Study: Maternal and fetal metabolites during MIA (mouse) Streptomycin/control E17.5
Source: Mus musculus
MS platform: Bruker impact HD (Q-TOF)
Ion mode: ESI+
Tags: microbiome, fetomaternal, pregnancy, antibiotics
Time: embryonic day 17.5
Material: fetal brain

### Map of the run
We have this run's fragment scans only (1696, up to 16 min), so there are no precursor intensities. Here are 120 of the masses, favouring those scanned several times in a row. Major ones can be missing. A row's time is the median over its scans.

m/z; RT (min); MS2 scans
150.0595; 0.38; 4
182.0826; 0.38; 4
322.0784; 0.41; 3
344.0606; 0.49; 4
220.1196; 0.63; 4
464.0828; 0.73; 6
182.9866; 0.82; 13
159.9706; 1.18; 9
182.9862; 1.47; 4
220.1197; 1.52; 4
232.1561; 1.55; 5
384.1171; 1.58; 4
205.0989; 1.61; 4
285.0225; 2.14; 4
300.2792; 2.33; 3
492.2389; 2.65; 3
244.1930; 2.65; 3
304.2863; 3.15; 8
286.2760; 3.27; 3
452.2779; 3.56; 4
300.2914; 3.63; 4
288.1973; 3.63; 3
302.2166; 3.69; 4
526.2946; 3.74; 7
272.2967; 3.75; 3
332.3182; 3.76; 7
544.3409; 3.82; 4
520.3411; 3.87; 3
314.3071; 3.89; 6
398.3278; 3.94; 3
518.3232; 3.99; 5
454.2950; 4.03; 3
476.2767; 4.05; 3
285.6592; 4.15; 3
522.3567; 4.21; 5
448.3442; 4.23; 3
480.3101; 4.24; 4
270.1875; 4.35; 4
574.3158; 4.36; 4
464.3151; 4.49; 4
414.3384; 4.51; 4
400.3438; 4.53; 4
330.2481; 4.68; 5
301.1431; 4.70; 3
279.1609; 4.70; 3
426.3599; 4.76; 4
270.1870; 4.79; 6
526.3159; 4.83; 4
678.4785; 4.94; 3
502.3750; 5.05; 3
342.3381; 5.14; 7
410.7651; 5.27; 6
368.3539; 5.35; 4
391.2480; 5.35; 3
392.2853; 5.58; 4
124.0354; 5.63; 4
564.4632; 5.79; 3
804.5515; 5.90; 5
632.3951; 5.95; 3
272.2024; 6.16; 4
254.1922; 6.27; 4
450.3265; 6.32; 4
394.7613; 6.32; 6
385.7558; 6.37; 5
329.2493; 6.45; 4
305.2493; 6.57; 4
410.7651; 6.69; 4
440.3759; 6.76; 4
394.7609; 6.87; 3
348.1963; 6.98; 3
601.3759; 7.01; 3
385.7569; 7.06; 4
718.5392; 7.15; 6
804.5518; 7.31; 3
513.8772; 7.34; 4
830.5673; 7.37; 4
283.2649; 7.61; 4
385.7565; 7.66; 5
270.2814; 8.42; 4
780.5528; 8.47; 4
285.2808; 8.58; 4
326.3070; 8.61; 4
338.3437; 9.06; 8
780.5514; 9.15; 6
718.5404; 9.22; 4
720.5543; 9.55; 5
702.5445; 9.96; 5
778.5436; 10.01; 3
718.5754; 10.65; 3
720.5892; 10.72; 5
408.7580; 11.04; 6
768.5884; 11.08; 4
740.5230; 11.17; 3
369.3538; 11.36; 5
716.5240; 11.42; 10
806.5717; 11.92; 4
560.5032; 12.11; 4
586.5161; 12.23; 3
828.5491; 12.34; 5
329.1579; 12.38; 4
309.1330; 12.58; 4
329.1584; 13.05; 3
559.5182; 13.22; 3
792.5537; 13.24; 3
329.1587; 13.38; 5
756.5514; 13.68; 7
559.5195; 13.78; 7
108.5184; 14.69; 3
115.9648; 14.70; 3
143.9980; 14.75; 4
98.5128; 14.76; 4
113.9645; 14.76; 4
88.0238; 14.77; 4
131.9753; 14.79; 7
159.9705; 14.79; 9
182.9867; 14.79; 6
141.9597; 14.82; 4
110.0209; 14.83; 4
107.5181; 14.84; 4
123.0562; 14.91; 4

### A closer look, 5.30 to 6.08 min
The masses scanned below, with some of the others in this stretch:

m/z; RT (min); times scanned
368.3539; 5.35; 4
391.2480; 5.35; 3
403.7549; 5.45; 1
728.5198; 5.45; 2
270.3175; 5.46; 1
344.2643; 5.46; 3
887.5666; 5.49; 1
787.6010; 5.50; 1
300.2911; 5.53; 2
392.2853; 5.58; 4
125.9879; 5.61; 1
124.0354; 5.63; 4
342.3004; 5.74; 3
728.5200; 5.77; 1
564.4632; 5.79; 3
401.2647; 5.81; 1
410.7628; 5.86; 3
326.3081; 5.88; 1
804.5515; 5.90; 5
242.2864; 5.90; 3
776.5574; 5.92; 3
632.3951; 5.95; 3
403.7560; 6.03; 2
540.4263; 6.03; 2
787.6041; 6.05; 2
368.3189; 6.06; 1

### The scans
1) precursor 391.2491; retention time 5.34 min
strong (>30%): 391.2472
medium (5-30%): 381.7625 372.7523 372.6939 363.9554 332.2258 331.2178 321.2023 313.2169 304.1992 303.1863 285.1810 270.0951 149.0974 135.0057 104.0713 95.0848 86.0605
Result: Small ions: 104.0713 C4H10NO2+, 86.0605 C4H8NO+.

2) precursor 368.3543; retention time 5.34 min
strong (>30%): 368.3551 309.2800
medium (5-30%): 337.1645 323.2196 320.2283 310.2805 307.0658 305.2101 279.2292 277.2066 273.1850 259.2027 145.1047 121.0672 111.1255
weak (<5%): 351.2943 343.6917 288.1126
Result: Ion formula probably C23H46NO2+. (p = 0.56).
Fragment ions:
- 121.0672: C8H9O+
- 309.2800: C20H37O2+ (loss of C3H9N)
- 368.3551: C23H46NO2+ (precursor)

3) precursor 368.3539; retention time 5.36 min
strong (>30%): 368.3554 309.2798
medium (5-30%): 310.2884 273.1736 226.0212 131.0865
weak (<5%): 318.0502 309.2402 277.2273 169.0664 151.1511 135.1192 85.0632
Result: Likely formula C23H46NO2 ([M]+, ion C23H46NO2+). (p = 0.74).
Fragment ions:
- 131.0865: C10H11+
- 135.1192: C10H15+
- 309.2798: C20H37O2+ (loss of C3H9N)
- 368.3554: C23H46NO2+ (precursor)

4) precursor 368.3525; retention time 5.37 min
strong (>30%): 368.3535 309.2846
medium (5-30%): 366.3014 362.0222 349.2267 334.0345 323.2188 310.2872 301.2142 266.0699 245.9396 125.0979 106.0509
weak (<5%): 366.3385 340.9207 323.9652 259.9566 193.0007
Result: Likely formula C23H46NO2 ([M]+, ion C23H46NO2+).

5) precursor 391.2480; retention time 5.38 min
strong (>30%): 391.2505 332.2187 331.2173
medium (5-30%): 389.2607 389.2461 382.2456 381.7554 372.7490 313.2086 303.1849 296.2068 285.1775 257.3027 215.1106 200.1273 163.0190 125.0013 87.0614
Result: No annotation.

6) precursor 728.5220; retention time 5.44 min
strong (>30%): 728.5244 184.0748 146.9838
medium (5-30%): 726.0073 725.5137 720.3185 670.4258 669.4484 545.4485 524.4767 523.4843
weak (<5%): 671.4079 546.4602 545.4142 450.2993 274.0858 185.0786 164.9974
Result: Likely formula C40H74NO8P ([M+H]+, ion C40H75NO8P+). (p = 0.74).
Fragment ions:
- 146.9838: C4H4O4P+
- 164.9974: C4H6O5P+
- 184.0748: C5H15NO4P+
- 450.2993: C22H45NO6P+
- 669.4484: C37H66O8P+ (loss of C3H9N)
- 728.5244: C40H75NO8P+ (precursor)

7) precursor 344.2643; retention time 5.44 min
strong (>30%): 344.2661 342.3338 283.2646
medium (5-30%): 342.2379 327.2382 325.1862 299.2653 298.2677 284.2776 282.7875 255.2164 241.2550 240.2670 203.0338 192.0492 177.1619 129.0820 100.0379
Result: Losses from the precursor: NH3 to 327.2382.

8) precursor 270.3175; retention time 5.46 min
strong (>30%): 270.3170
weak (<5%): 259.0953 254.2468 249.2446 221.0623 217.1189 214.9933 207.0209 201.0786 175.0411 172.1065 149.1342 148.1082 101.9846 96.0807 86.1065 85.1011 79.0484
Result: Ion formula probably C18H40N+.

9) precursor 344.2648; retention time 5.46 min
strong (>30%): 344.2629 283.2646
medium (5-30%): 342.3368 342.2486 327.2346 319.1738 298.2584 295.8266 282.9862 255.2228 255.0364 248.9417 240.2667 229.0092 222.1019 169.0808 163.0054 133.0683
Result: Losses from the precursor: CH2O2 to 298.2584.

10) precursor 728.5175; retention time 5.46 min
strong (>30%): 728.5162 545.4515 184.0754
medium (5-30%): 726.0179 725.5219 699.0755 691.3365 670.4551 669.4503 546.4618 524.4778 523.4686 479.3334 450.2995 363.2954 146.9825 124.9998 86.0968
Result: Losses from the precursor: C3H9N to 669.4503. Small ions: 86.0968 C5H12N+.

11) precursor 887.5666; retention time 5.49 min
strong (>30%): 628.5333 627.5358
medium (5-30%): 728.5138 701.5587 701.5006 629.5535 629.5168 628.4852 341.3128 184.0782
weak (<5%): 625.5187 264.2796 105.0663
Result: Probably PI 38:4, C47H83O13P, as [M+H]+. (p = 0.74)

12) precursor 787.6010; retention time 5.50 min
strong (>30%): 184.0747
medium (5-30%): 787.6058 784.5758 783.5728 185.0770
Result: Ion formula probably C44H85NO8P+. What was isolated is the M+1 isotope of that ion. (p = 0.52)

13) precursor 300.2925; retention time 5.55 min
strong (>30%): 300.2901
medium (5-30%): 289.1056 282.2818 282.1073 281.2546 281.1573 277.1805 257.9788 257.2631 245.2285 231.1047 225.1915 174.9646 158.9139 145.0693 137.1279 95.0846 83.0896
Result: Ion formula probably C18H38NO2+. A better scan would help confirm this.

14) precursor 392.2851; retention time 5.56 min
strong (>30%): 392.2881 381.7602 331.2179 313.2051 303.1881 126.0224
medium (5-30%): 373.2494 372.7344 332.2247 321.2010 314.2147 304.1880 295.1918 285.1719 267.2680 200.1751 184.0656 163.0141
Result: [M+H]+ of C20H41NO4S; a weak lead is Tau-C18:0, CCCCCCCCCCCCCCCCCC(=O)NCCS(=O)(=O)O or something close to it. A better scan would help confirm this. (p = 0.69).
Fragment ions:
- 126.0224: C2H8NO3S+
- 184.0656: C5H14NO4S+
- 267.2680: C18H35O+
- 314.2147: C17H32NO2S+
- 332.2247: C17H34NO3S+ (loss of C3H8O)
- 392.2881: C20H42NO4S+ (precursor)
Candidates for C20H41NO4S [M+H]+, with the chance of each:
- Tau-C18:0, CCCCCCCCCCCCCCCCCC(=O)NCCS(=O)(=O)O (0.46)
- other (0.54)

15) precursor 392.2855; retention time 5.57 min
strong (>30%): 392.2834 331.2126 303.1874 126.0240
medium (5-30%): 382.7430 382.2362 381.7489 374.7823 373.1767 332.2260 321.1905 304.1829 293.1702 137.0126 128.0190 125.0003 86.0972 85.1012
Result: [M+H]+ of C20H41NO4S; a weak lead is Tau-C18:0, CCCCCCCCCCCCCCCCCC(=O)NCCS(=O)(=O)O or something close to it. (p = 0.54). Class: Fatty Acyls. A better scan would help confirm this.
Fragment ions:
- 85.1012: C6H13+
- 86.0972: C5H12N+
- 126.0240: C2H8NO3S+
- 128.0190: C5H6NOS+
- 332.2260: C17H34NO3S+ (loss of C3H8O)
- 392.2834: C20H42NO4S+ (precursor)

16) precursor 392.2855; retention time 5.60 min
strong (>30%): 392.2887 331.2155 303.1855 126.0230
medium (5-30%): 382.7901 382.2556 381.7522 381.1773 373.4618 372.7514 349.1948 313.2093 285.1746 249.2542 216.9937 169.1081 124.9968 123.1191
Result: [M+H]+ of C20H41NO4S; a weak lead is Tau-C18:0, CCCCCCCCCCCCCCCCCC(=O)NCCS(=O)(=O)O or something close to it. A better scan would help confirm this. (p = 0.69).
Fragment ions:
- 123.1191: C9H15+
- 126.0230: C2H8NO3S+
- 392.2887: C20H42NO4S+ (precursor)
Candidates for C20H41NO4S [M+H]+, with the chance of each:
- Tau-C18:0, CCCCCCCCCCCCCCCCCC(=O)NCCS(=O)(=O)O (0.46)
- other (0.54)

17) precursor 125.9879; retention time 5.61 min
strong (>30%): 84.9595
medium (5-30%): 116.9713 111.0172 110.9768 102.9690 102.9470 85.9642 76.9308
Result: Likely inorganic or metal-containing ion. (p = 0.80)

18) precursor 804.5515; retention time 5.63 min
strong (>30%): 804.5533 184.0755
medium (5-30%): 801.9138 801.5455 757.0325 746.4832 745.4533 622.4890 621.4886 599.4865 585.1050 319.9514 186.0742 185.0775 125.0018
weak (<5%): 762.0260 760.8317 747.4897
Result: Likely formula C46H78NO8P ([M+H]+, ion C46H79NO8P+). (p = 0.91). Class: Glycerophospholipids.
Fragment ions:
- 125.0018: C2H6O4P+
- 746.4832: C42H69NO8P+ (loss of C4H10)
- 804.5533: C46H79NO8P+ (precursor)

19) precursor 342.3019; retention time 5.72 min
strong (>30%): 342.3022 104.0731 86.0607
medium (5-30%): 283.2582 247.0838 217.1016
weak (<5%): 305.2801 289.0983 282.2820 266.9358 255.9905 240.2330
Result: [M+H]+ of C20H39NO3; probably GABA-C16:0, CCCCCCCCCCCCCCCC(=O)NCCCC(=O)O or a near isomer. (p = 0.71).
Fragment ions:
- 86.0607: C4H8NO+
- 104.0731: C4H10NO2+
- 240.2330: C15H30NO+
- 282.2820: C18H36NO+ (loss of C2H4O2)
- 342.3022: C20H40NO3+ (precursor)

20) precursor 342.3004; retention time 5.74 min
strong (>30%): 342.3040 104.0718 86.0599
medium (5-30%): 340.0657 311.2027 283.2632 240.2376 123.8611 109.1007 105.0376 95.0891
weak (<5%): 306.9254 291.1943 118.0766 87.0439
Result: Likely formula C20H39NO3 ([M+H]+, ion C20H40NO3+). A better scan would help confirm this. (p = 0.72).
Fragment ions:
- 86.0599: C4H8NO+
- 87.0439: C4H7O2+
- 104.0718: C4H10NO2+
- 109.1007: C8H13+
- 283.2632: C18H35O2+ (loss of C2H5NO)
- 342.3040: C20H40NO3+ (precursor)
Candidates for C20H39NO3 [M+H]+, with the chance of each:
- GABA-C16:0, CCCCCCCCCCCCCCCC(=O)NCCCC(=O)O (0.25)
- other (0.75)

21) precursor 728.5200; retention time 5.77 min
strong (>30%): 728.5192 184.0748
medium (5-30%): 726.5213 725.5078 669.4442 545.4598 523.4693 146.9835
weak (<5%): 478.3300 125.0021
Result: Ion formula probably C38H76NNaO8P+. (p = 0.87). Class: Glycerophospholipids.
Fragment ions:
- 669.4442: C35H67NaO8P+ (loss of C3H9N)
- 728.5192: C38H76NNaO8P+ (precursor)

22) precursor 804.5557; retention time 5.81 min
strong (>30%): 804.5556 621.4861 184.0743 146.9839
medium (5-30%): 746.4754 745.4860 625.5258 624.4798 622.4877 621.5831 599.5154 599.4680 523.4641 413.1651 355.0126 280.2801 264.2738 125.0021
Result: Probably PC 38:7, C46H78NO8P, as [M+H]+. (p = 0.83).
Fragment ions:
- 125.0021: C2H6O4P+
- 146.9839: C4H4O4P+
- 184.0743: C5H15NO4P+
- 745.4860: C43H70O8P+ (loss of C3H9N)
- 746.4754: C42H69NO8P+ (loss of C4H10)
- 804.5556: C46H79NO8P+ (precursor)

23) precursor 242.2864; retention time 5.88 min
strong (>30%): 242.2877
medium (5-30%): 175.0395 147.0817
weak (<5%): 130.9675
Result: Ion formula probably C16H36N+.

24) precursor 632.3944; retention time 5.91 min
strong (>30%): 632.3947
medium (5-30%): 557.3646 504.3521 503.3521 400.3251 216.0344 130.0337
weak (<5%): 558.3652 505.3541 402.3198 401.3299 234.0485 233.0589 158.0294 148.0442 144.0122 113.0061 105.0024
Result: Likely formula C31H57N3O8S ([M+H]+, ion C31H58N3O8S+). (p = 0.92). Class: Carboxylic acids and derivatives.
Fragment ions:
- 105.0024: C3H5O2S+
- 113.0061: C5H5OS+
- 130.0337: C5H8NOS+
- 144.0122: C5H6NO2S+
- 148.0442: C5H10NO2S+
- 216.0344: C8H10NO4S+
- 557.3646: C29H53N2O6S+ (loss of C2H5NO2)
- 632.3947: C31H58N3O8S+ (precursor)
Candidates for C31H57N3O8S [M+H]+, with the chance of each:
- CCCCCCCCCCCCCCCCCCOC(=O)CCSCC(NC(=O)CCC(N)C(=O)O)C(=O)NCC(=O)O (in silico) (0.22)
- other (0.78)

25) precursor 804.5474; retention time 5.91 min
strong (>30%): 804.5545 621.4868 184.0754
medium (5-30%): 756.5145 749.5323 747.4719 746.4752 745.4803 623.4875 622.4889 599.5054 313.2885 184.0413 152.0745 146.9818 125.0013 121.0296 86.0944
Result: Composition C44H80NNaO8P+; not identified further. (p = 0.98). Class: Glycerophospholipids.
Fragment ions:
- 121.0296: C7H5O2+
- 146.9818: C2H5NaO4P+
- 184.0413: C11H6NO2+
- 745.4803: C41H71NaO8P+ (loss of C3H9N)
- 746.4752: C40H70NNaO8P+ (loss of C4H10)
- 804.5545: C44H80NNaO8P+ (precursor)

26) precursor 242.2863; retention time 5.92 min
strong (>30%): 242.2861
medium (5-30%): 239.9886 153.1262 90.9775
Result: Ion formula probably C16H36N+.

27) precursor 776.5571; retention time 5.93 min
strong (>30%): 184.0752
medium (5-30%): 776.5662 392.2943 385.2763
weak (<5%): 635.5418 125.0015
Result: Composition C45H79NO7P+; not identified further. (p = 0.98). Class: Glycerophospholipids.
Fragment ions:
- 125.0015: C2H6O4P+
- 776.5662: C45H79NO7P+ (precursor)

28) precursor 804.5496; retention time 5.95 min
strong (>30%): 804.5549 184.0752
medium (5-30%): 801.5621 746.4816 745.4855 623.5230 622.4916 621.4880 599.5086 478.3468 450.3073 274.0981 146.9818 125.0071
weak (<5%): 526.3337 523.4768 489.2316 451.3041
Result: A weak lead: PC 38:7, C46H78NO8P, [M+H]+. (p = 0.58).
Fragment ions:
- 478.3468: C28H49NO3P+
- 523.4768: C33H63O4+
- 526.3337: C28H49NO6P+
- 599.5086: C39H67O4+
- 745.4855: C43H70O8P+ (loss of C3H9N)
- 746.4816: C42H69NO8P+ (loss of C4H10)
- 804.5549: C46H79NO8P+ (precursor)

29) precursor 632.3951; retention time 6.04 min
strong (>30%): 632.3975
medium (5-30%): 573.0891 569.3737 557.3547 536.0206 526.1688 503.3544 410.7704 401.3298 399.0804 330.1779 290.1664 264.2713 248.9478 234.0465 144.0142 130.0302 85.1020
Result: Likely formula C31H57N3O8S ([M+H]+, ion C31H58N3O8S+). A better scan would help confirm this. (p = 0.86).
Fragment ions:
- 85.1020: C6H13+
- 234.0465: C8H12NO5S+
- 264.2713: C18H34N+
- 290.1664: C19H20N3+
- 503.3544: C26H51N2O5S+
- 557.3547: C30H53O7S+ (loss of CH5N3O)
- 632.3975: C31H58N3O8S+ (precursor)
Candidates for C31H57N3O8S [M+H]+, with the chance of each:
- CCCCCCCCCCCCCCCCCCOC(=O)CCSCC(NC(=O)CCC(N)C(=O)O)C(=O)NCC(=O)O (in silico) (0.18)
- other (0.82)

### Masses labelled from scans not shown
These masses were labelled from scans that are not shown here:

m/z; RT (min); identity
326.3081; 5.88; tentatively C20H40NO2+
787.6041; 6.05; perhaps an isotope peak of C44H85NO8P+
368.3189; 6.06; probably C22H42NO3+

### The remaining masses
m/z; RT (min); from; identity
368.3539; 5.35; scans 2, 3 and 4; probably C23H46NO2 [M]+
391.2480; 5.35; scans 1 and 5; not assigned
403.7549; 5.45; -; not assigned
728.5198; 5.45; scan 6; probably C40H74NO8P [M+H]+
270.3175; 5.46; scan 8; tentatively C18H40N+
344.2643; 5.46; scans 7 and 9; not assigned
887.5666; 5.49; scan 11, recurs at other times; likely PI 38:4, C47H83O13P [M+H]+ (perhaps background, or a peak's tail)
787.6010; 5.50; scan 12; perhaps an isotope peak of C44H85NO8P+
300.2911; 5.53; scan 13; tentatively C18H38NO2+
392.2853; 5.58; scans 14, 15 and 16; tentatively Tau-C18:0 or an isomer, C20H41NO4S [M+H]+
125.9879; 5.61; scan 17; probably an inorganic or metal-containing ion
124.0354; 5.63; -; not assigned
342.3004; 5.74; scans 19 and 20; likely GABA-C16:0 or an isomer, C20H39NO3 [M+H]+
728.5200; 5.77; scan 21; tentatively C38H76NNaO8P+
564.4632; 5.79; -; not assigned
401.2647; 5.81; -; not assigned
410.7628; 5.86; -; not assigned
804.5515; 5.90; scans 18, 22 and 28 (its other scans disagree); likely PC 38:7, C46H78NO8P [M+H]+
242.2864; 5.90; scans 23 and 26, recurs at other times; tentatively C16H36N+ (perhaps background, or a peak's tail)
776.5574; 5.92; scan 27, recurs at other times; C45H79NO7P+ (perhaps background, or a peak's tail)
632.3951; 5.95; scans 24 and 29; probably C31H57N3O8S [M+H]+
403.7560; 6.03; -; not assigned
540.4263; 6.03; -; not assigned